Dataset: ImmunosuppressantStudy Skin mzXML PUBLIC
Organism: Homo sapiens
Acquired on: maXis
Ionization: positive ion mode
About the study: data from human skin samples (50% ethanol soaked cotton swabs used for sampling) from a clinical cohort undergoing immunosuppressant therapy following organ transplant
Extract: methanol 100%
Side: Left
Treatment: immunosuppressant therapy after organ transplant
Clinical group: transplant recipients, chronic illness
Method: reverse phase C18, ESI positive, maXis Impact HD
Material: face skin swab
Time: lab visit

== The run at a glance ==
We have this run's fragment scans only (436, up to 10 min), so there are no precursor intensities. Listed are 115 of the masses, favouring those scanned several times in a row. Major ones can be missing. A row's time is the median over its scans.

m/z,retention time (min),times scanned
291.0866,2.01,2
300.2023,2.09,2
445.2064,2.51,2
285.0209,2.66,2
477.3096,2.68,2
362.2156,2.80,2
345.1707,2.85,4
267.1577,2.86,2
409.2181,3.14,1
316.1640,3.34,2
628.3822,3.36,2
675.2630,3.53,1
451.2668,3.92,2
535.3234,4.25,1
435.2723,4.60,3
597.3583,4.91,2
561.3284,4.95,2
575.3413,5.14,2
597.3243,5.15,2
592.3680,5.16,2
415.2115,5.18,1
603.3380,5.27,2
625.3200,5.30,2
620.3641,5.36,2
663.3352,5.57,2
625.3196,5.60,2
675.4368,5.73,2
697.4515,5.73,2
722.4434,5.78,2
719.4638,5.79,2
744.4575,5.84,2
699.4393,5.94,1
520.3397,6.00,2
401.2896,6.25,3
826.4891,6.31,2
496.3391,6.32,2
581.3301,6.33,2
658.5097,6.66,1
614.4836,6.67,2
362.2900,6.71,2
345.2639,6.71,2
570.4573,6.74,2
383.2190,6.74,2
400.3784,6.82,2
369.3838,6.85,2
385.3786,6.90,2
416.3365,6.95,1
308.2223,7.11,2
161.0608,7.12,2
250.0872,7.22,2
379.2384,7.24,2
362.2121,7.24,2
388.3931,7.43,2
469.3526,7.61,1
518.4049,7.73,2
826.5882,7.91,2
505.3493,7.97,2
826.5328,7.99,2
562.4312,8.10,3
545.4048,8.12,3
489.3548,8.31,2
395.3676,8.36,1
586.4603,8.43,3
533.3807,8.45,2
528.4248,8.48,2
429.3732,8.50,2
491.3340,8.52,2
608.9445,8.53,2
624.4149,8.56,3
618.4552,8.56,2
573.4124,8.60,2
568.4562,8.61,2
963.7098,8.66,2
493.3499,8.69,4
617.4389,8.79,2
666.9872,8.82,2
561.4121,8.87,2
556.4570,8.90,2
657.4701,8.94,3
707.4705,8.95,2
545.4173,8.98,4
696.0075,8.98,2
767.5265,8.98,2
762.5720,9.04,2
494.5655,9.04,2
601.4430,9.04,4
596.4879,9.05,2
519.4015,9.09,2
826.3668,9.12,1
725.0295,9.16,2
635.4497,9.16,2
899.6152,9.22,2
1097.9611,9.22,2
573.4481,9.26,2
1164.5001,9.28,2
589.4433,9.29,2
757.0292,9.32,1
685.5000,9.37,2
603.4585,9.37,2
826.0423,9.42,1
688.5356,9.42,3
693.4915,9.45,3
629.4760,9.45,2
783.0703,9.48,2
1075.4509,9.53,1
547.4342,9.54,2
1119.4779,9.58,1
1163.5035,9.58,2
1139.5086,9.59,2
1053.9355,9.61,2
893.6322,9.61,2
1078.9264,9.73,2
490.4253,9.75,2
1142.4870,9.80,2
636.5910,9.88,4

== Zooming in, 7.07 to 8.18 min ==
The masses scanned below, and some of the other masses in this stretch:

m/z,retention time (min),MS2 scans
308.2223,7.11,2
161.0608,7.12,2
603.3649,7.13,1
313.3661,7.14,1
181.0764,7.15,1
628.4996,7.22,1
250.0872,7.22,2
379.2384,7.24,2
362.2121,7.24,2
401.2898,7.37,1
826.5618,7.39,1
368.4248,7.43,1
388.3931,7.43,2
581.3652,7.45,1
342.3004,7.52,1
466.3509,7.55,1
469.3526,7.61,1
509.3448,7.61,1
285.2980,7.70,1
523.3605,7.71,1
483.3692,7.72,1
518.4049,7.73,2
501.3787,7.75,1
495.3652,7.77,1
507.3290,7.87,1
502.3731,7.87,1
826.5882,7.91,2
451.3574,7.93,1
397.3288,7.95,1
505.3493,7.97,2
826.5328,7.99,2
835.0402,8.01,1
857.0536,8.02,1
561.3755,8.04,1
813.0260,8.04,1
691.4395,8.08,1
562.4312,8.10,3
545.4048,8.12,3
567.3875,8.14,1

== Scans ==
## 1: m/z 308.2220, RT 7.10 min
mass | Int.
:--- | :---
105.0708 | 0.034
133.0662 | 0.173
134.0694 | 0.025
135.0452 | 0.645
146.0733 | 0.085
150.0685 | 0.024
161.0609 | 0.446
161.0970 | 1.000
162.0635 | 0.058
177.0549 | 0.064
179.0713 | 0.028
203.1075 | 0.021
The ion is C18H30NO3+.
Peak formulas, by exact mass:
- 133.0662: C9H9O+
- 135.0452: C8H7O2+
- 161.0609: C10H9O2+
- 161.0970: C11H13O+

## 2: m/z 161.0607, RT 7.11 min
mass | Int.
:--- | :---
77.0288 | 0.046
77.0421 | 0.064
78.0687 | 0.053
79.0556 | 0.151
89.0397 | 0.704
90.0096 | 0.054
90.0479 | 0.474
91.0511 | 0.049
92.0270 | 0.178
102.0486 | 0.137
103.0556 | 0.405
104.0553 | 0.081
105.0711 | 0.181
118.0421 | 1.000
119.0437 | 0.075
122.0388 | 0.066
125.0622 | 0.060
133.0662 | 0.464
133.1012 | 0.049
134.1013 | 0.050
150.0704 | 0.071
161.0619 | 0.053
[M+H-H2O]+ of C10H10O3, probably 4-Methoxycinnamic acid, COc1ccc(C=CC(=O)O)cc1. Class: Cinnamic acids and derivatives.
Peak formulas, by exact mass:
- 79.0556: C6H7+
- 89.0397: C7H5+
- 90.0479: C7H6+•
- 92.0270: C6H4O+•
- 103.0556: C8H7+
- 105.0711: C8H9+
- 118.0421: C8H6O+•
- 133.0662: C9H9O+
- 161.0619: C10H9O2+ precursor
Candidates for C10H10O3 [M+H-H2O]+, with the chance of each:
- 4-Methoxycinnamic acid, COc1ccc(C=CC(=O)O)cc1, p=0.79
- 3-Methoxycinnamic acid, COc1cccc(C=CC(=O)O)c1, p=0.03
- other, p=0.18

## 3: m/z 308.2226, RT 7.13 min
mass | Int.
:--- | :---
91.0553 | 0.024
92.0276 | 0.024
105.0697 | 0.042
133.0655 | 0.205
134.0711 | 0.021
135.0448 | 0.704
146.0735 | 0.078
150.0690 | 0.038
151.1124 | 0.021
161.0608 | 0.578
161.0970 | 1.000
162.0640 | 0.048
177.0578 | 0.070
The ion is C18H30NO3+.
Peak formulas, by exact mass:
- 105.0697: C8H9+
- 133.0655: C9H9O+
- 135.0448: C8H7O2+
- 161.0608: C10H9O2+
- 161.0970: C11H13O+

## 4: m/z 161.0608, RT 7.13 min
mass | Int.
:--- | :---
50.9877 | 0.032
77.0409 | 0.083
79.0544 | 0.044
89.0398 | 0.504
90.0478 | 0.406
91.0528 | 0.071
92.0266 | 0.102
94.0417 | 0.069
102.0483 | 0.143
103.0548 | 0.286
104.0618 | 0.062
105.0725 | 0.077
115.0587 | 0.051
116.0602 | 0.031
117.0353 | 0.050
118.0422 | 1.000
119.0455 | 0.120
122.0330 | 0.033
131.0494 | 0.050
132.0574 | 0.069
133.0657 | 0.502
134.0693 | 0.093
The ion is C10H9O2+.
Peak formulas, by exact mass:
- 79.0544: C6H7+
- 89.0398: C7H5+
- 90.0478: C7H6+•
- 92.0266: C6H4O+•
- 103.0548: C8H7+
- 118.0422: C8H6O+•
- 131.0494: C9H7O+
- 133.0657: C9H9O+

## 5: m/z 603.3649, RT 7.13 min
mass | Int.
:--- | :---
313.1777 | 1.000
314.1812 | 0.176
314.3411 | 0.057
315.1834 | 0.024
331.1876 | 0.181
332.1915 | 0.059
The ion is C36H52NaO6+.
Peak formulas, by exact mass:
- 313.1777: C18H26NaO3+
- 331.1876: C18H28NaO4+

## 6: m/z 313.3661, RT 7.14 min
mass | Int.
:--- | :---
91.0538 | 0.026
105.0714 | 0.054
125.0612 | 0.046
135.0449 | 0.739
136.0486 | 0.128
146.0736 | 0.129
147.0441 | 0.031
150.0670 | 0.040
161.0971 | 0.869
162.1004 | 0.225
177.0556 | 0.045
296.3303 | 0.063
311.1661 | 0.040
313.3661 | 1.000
By mass alone: 105.0714 C8H9+.

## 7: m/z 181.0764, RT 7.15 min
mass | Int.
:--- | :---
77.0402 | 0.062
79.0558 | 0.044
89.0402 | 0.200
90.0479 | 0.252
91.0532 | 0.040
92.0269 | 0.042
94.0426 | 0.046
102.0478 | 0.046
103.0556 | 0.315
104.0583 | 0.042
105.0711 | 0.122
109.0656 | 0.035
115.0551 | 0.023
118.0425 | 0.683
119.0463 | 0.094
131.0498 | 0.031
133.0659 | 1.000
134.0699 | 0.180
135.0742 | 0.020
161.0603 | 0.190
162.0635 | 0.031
By mass alone: 105.0711 C8H9+, 103.0556 C8H7+.

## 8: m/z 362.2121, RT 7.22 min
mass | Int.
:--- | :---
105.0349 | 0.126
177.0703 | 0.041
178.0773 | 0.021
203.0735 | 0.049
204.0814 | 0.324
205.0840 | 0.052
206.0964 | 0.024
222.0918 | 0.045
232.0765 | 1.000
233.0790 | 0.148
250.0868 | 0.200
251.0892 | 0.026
[M+H]+ of Octocrylene (C24H27NO2); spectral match. O(CC(CC)CCCC)C(=O)C(C#N)=C(c1ccccc1)c1ccccc1. Compound class: Benzenoids > Benzene and substituted derivatives.
Peak formulas, by exact mass:
- 105.0349: C7H5O+
- 177.0703: C14H9+
- 204.0814: C15H10N+ (piece *C(C#N)=C(c1ccccc1)c1ccccc1)
- 206.0964: C15H12N+ (piece *C(C#N)=C(c1ccccc1)c1ccccc1)
- 232.0765: C16H10NO+ (piece *C(=O)C(C#N)=C(c1ccccc1)c1ccccc1)
- 250.0868: C16H12NO2+ (piece *OC(=O)C(C#N)=C(c1ccccc1)c1ccccc1)

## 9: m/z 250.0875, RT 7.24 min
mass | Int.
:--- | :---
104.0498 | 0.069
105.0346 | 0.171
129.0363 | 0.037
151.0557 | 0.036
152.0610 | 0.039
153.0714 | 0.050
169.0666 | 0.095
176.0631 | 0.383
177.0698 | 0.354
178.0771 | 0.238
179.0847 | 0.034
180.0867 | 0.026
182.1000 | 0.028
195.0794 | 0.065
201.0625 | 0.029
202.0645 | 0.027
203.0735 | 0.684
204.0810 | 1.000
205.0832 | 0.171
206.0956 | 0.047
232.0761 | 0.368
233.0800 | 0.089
Formula C16H11NO2, ion [M+H]+. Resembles 2-Cyano-3,3-diphenylacrylic acid (N#CC(C(=O)O)=C(c1ccccc1)c1ccccc1) but not peak for peak; possibly an isomer.
Peak formulas, by exact mass:
- 105.0346: C7H5O+
- 151.0557: C12H7+
- 176.0631: C14H8+•
- 177.0698: C14H9+
- 203.0735: C15H9N+•
- 204.0810: C15H10N+
- 232.0761: C16H10NO+

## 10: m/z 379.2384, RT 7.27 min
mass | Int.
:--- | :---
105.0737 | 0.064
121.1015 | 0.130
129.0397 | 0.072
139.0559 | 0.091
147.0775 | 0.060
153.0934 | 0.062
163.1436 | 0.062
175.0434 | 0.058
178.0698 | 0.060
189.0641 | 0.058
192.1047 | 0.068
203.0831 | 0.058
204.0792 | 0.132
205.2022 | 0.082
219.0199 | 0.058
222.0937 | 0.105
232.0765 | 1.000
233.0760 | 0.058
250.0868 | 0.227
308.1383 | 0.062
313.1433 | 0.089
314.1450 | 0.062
Appears at about the same time as scan 8, and the two masses fit one molecule, C24H27NO2, as [M+H]+ there and [M+NH4]+ here. That would make the ion C24H31N2O2+.

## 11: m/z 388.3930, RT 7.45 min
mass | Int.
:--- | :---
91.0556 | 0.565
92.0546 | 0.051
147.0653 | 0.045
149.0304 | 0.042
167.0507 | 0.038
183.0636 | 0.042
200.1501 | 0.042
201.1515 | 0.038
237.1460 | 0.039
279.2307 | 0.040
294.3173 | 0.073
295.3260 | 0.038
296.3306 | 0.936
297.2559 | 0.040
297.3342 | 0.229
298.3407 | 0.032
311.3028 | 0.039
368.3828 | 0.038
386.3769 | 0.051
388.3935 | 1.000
The ion is C27H50N+. A better scan would help confirm this.

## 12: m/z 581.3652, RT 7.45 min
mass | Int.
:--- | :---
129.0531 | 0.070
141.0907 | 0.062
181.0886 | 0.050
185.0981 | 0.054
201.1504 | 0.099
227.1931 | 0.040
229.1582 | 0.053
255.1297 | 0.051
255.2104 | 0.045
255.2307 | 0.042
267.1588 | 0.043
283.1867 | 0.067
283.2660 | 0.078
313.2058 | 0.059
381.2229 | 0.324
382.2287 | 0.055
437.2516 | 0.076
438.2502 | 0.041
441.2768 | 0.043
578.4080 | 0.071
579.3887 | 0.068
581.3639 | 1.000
Unknown.

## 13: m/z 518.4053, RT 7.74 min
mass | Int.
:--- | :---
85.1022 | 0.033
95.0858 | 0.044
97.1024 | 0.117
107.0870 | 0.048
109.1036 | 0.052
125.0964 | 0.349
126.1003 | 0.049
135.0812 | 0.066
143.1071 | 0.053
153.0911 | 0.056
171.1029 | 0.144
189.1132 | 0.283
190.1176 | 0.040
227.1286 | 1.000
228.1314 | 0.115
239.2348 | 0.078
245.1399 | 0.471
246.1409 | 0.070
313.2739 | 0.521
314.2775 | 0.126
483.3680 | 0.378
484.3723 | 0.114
Tentative composition C28H56NO7+.
Peak formulas, by exact mass:
- 95.0858: C7H11+
- 97.1024: C7H13+
- 107.0870: C8H11+
- 125.0964: C8H13O+
- 135.0812: C9H11O+
- 143.1071: C8H15O2+
- 153.0911: C9H13O2+
- 171.1029: C9H15O3+
- 189.1132: C9H17O4+
- 227.1286: C12H19O4+
- 245.1399: C12H21O5+
- 313.2739: C19H37O3+
- 483.3680: C28H51O6+

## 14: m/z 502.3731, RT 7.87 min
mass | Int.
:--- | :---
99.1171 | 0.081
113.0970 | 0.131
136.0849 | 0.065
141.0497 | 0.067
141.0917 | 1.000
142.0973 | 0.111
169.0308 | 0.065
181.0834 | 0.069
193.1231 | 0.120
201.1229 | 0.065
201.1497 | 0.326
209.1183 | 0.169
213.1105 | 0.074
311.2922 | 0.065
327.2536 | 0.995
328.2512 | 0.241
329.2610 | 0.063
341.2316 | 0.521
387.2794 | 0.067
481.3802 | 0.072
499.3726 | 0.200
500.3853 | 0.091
Tentative composition C27H52NO7+.
Peak formulas, by exact mass:
- 99.1171: C7H15+
- 113.0970: C7H13O+
- 141.0917: C8H13O2+
- 193.1231: C12H17O2+
- 201.1497: C11H21O3+
- 209.1183: C12H17O3+
- 327.2536: C19H35O4+
- 328.2512: C18H34NO4+

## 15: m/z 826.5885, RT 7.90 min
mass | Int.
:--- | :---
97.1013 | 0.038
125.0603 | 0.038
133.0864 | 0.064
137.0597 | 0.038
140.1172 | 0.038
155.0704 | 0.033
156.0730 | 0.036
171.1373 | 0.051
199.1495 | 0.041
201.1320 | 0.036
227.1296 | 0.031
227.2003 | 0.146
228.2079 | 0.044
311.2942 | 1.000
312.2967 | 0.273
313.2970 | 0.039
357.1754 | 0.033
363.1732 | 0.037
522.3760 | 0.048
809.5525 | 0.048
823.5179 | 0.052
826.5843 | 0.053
Tentative composition C42H84NO14+.
Peak formulas, by exact mass:
- 133.0864: C6H13O3+
- 199.1495: C15H19+
- 227.2003: C14H27O2+
- 311.2942: C20H39O2+
- 826.5843: C42H84NO14+ precursor
Candidates for C42H80O14 [M+NH4]+, with the chance of each:
- CCCCCCCCCCCCCCCCCC(=O)OCCOCCOCCOCCOCCOCCOCCOCCOCCOC(=O)CCCCC(=O)O, p=0.15
- other, p=0.85

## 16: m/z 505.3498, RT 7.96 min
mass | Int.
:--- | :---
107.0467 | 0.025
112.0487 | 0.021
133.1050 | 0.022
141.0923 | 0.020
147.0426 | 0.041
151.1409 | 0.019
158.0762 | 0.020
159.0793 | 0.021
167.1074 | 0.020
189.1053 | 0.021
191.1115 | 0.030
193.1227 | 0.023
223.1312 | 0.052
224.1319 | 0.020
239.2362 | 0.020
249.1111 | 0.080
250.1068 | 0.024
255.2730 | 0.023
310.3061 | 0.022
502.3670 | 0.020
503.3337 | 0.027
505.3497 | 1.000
Tentative composition C28H50NaO6+.

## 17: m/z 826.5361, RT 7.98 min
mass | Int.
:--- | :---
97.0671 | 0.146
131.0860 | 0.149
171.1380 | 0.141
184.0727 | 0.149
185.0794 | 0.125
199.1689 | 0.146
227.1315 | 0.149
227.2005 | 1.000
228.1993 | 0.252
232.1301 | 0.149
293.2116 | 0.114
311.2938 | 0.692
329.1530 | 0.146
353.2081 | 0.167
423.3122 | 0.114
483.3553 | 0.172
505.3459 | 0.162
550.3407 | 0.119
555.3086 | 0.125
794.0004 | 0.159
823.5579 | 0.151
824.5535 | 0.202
A weak lead: PC 40:9;O, C48H78NO9P, [M+H-H2O]+.
Peak formulas, by exact mass:
- 131.0860: C10H11+
- 171.1380: C10H19O2+
- 227.1315: C15H17NO+•
- 227.2005: C14H27O2+
- 293.2116: C18H29O3+
- 329.1530: C16H26O5P+
- 353.2081: C16H34O6P+
- 423.3122: C25H43O5+
- 505.3459: C30H50O4P+
- 555.3086: C29H48O8P+

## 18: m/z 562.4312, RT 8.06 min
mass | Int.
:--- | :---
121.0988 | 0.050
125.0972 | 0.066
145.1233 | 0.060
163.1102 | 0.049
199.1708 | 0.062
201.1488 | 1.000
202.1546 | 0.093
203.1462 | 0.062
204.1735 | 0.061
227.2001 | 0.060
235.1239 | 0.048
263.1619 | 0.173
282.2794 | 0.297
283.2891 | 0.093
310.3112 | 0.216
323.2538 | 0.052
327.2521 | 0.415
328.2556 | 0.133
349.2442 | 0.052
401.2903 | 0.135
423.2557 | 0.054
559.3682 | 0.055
Tentative composition C30H60NO8+.
Peak formulas, by exact mass:
- 125.0972: C8H13O+
- 145.1233: C8H17O2+
- 199.1708: C12H23O2+
- 201.1488: C11H21O3+
- 282.2794: C18H36NO+
- 310.3112: C20H40NO+
- 401.2903: C22H41O6+

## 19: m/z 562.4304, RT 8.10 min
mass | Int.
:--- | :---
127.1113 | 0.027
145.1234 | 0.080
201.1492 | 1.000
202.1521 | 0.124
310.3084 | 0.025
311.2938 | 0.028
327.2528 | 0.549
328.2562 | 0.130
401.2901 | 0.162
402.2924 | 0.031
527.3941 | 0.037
Likely formula C30H56O8 ([M+NH4]+, ion C30H60NO8+). Class: Glycerolipids.
Peak formulas, by exact mass:
- 145.1234: C8H17O2+
- 201.1492: C11H21O3+
- 327.2528: C19H35O4+
- 401.2901: C22H41O6+
Candidates for C30H56O8 [M+NH4]+, with the chance of each:
- CCCCC(CC)C(=O)OCC(O)COCC(COC(=O)C(CC)CCCC)OC(=O)C(CC)CCCC (in silico), p=0.13
- CCCCC(CC)C(=O)OCC(COCC(CO)OC(=O)C(CC)CCCC)OC(=O)C(CC)CCCC (in silico), p=0.07
- other, p=0.80

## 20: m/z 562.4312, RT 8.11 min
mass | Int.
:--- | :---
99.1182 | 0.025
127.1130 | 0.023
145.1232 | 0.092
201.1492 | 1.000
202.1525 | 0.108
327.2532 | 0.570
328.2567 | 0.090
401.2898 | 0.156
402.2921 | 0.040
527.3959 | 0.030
Likely formula C30H56O8 ([M+NH4]+, ion C30H60NO8+).
Peak formulas, by exact mass:
- 145.1232: C8H17O2+
- 201.1492: C11H21O3+
- 327.2532: C19H35O4+
- 401.2898: C22H41O6+
Candidates for C30H56O8 [M+NH4]+, with the chance of each:
- CCCCC(CC)C(=O)OCC(O)COCC(COC(=O)C(CC)CCCC)OC(=O)C(CC)CCCC (in silico), p=0.13
- CCCCC(CC)C(=O)OCC(COCC(CO)OC(=O)C(CC)CCCC)OC(=O)C(CC)CCCC (in silico), p=0.07
- other, p=0.80

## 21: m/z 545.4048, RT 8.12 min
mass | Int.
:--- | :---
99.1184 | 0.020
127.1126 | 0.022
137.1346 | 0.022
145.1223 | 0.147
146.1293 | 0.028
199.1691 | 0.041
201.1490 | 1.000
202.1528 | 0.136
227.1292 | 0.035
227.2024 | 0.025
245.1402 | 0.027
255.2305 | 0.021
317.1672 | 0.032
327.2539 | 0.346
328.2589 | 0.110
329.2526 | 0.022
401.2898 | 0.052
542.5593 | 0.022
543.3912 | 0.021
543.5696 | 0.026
Appears at about the same time as scan 19, and together they fit one molecule, C30H56O8, as [M+NH4]+ there and [M+H]+ here. That would make the ion C30H57O8+.
Peak formulas, by exact mass:
- 145.1223: C8H17O2+
- 199.1691: C12H23O2+
- 201.1490: C11H21O3+
- 327.2539: C19H35O4+
- 401.2898: C22H41O6+
Candidates for C30H56O8 [M+H]+, with the chance of each:
- CCCCC(CC)C(=O)OCC(O)COCC(COC(=O)C(CC)CCCC)OC(=O)C(CC)CCCC (in silico), p=0.11
- CCCCC(CC)C(=O)OCC(COCC(CO)OC(=O)C(CC)CCCC)OC(=O)C(CC)CCCC (in silico), p=0.05
- CCCCCCCC(=O)OCC(O)COCC(COC(=O)CCCCCCC)OC(=O)CCCCCCC (in silico), p=0.03
- other, p=0.81

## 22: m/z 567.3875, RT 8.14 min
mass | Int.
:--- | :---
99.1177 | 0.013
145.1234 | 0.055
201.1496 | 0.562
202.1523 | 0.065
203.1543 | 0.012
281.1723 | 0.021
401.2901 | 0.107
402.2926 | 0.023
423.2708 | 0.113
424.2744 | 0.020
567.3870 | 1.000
Appears at about the same time as scan 19, and the two masses fit one molecule, C30H56O8, as [M+NH4]+ there and [M+Na]+ here. The ion is then C30H56NaO8+.
Peak formulas, by exact mass:
- 145.1234: C8H17O2+
- 201.1496: C11H21O3+
- 567.3870: C30H56NaO8+ precursor

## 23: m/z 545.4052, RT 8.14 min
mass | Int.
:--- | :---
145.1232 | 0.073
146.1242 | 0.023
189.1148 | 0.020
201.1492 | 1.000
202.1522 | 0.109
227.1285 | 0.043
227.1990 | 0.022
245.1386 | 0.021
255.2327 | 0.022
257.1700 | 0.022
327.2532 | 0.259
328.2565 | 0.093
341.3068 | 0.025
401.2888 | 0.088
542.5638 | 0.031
Appears at about the same time as scan 19, and together they fit one molecule, C30H56O8, as [M+NH4]+ there and [M+H]+ here. The ion is then C30H57O8+.
Peak formulas, by exact mass:
- 145.1232: C8H17O2+
- 201.1492: C11H21O3+
- 227.1285: C12H19O4+
- 327.2532: C19H35O4+
Candidates for C30H56O8 [M+H]+, with the chance of each:
- CCCCC(CC)C(=O)OCC(O)COCC(COC(=O)C(CC)CCCC)OC(=O)C(CC)CCCC (in silico), p=0.11
- CCCCC(CC)C(=O)OCC(COCC(CO)OC(=O)C(CC)CCCC)OC(=O)C(CC)CCCC (in silico), p=0.05
- CCCCCCCC(=O)OCC(O)COCC(COC(=O)CCCCCCC)OC(=O)CCCCCCC (in silico), p=0.03
- other, p=0.81

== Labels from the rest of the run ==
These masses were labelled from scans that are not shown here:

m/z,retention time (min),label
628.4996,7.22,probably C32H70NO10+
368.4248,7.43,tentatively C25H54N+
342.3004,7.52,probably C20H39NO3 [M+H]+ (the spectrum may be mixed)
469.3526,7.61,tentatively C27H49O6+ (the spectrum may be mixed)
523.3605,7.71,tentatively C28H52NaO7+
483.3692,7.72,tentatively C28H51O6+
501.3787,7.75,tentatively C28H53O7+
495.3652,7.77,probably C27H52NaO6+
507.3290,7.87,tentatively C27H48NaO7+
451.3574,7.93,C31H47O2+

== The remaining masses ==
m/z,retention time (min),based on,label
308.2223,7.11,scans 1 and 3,C18H30NO3+
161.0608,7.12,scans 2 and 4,"likely 4-Methoxycinnamic acid, C10H10O3 [M+H-H2O]+"
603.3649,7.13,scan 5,C36H52NaO6+
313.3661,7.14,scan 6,unknown
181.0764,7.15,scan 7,unknown
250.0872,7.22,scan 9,"tentatively 2-Cyano-3,3-diphenylacrylic acid or an isomer, C16H11NO2 [M+H]+"
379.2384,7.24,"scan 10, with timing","probably [M+NH4]+ of the molecule that gives 362.2121 (putatively Octocrylene), usually a lab contaminant"
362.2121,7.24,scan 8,"putatively Octocrylene, C24H27NO2 [M+H]+, usually a lab contaminant"
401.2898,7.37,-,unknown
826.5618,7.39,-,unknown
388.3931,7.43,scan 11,probably C27H50N+
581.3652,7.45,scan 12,unknown
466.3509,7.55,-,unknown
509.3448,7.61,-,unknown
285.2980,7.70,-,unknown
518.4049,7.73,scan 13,tentatively C28H56NO7+
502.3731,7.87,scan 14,tentatively C27H52NO7+
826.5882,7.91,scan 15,tentatively C42H84NO14+
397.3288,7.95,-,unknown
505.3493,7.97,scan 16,tentatively C28H50NaO6+
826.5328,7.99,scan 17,"tentatively PC 40:9;O, C48H78NO9P [M+H-H2O]+"
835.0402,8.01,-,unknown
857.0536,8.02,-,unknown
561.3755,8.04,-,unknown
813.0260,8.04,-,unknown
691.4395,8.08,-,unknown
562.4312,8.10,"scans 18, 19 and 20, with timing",probably [M+NH4]+ of the molecule that gives 545.4048 (C30H56O8)
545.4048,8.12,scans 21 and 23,probably C30H56O8 [M+H]+
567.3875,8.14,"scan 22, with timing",probably [M+Na]+ of the molecule that gives 545.4048 (C30H56O8)

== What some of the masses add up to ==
- At 7.24 min, 2 masses probably come from one molecule, putatively Octocrylene (C24H27NO2), usually a lab contaminant: 362.2121 [M+H]+ and 379.2384 [M+NH4]+.
- At 8.12 min, 3 masses probably come from one molecule, C30H56O8: 545.4048 [M+H]+, 567.3875 [M+Na]+ and 562.4312 [M+NH4]+.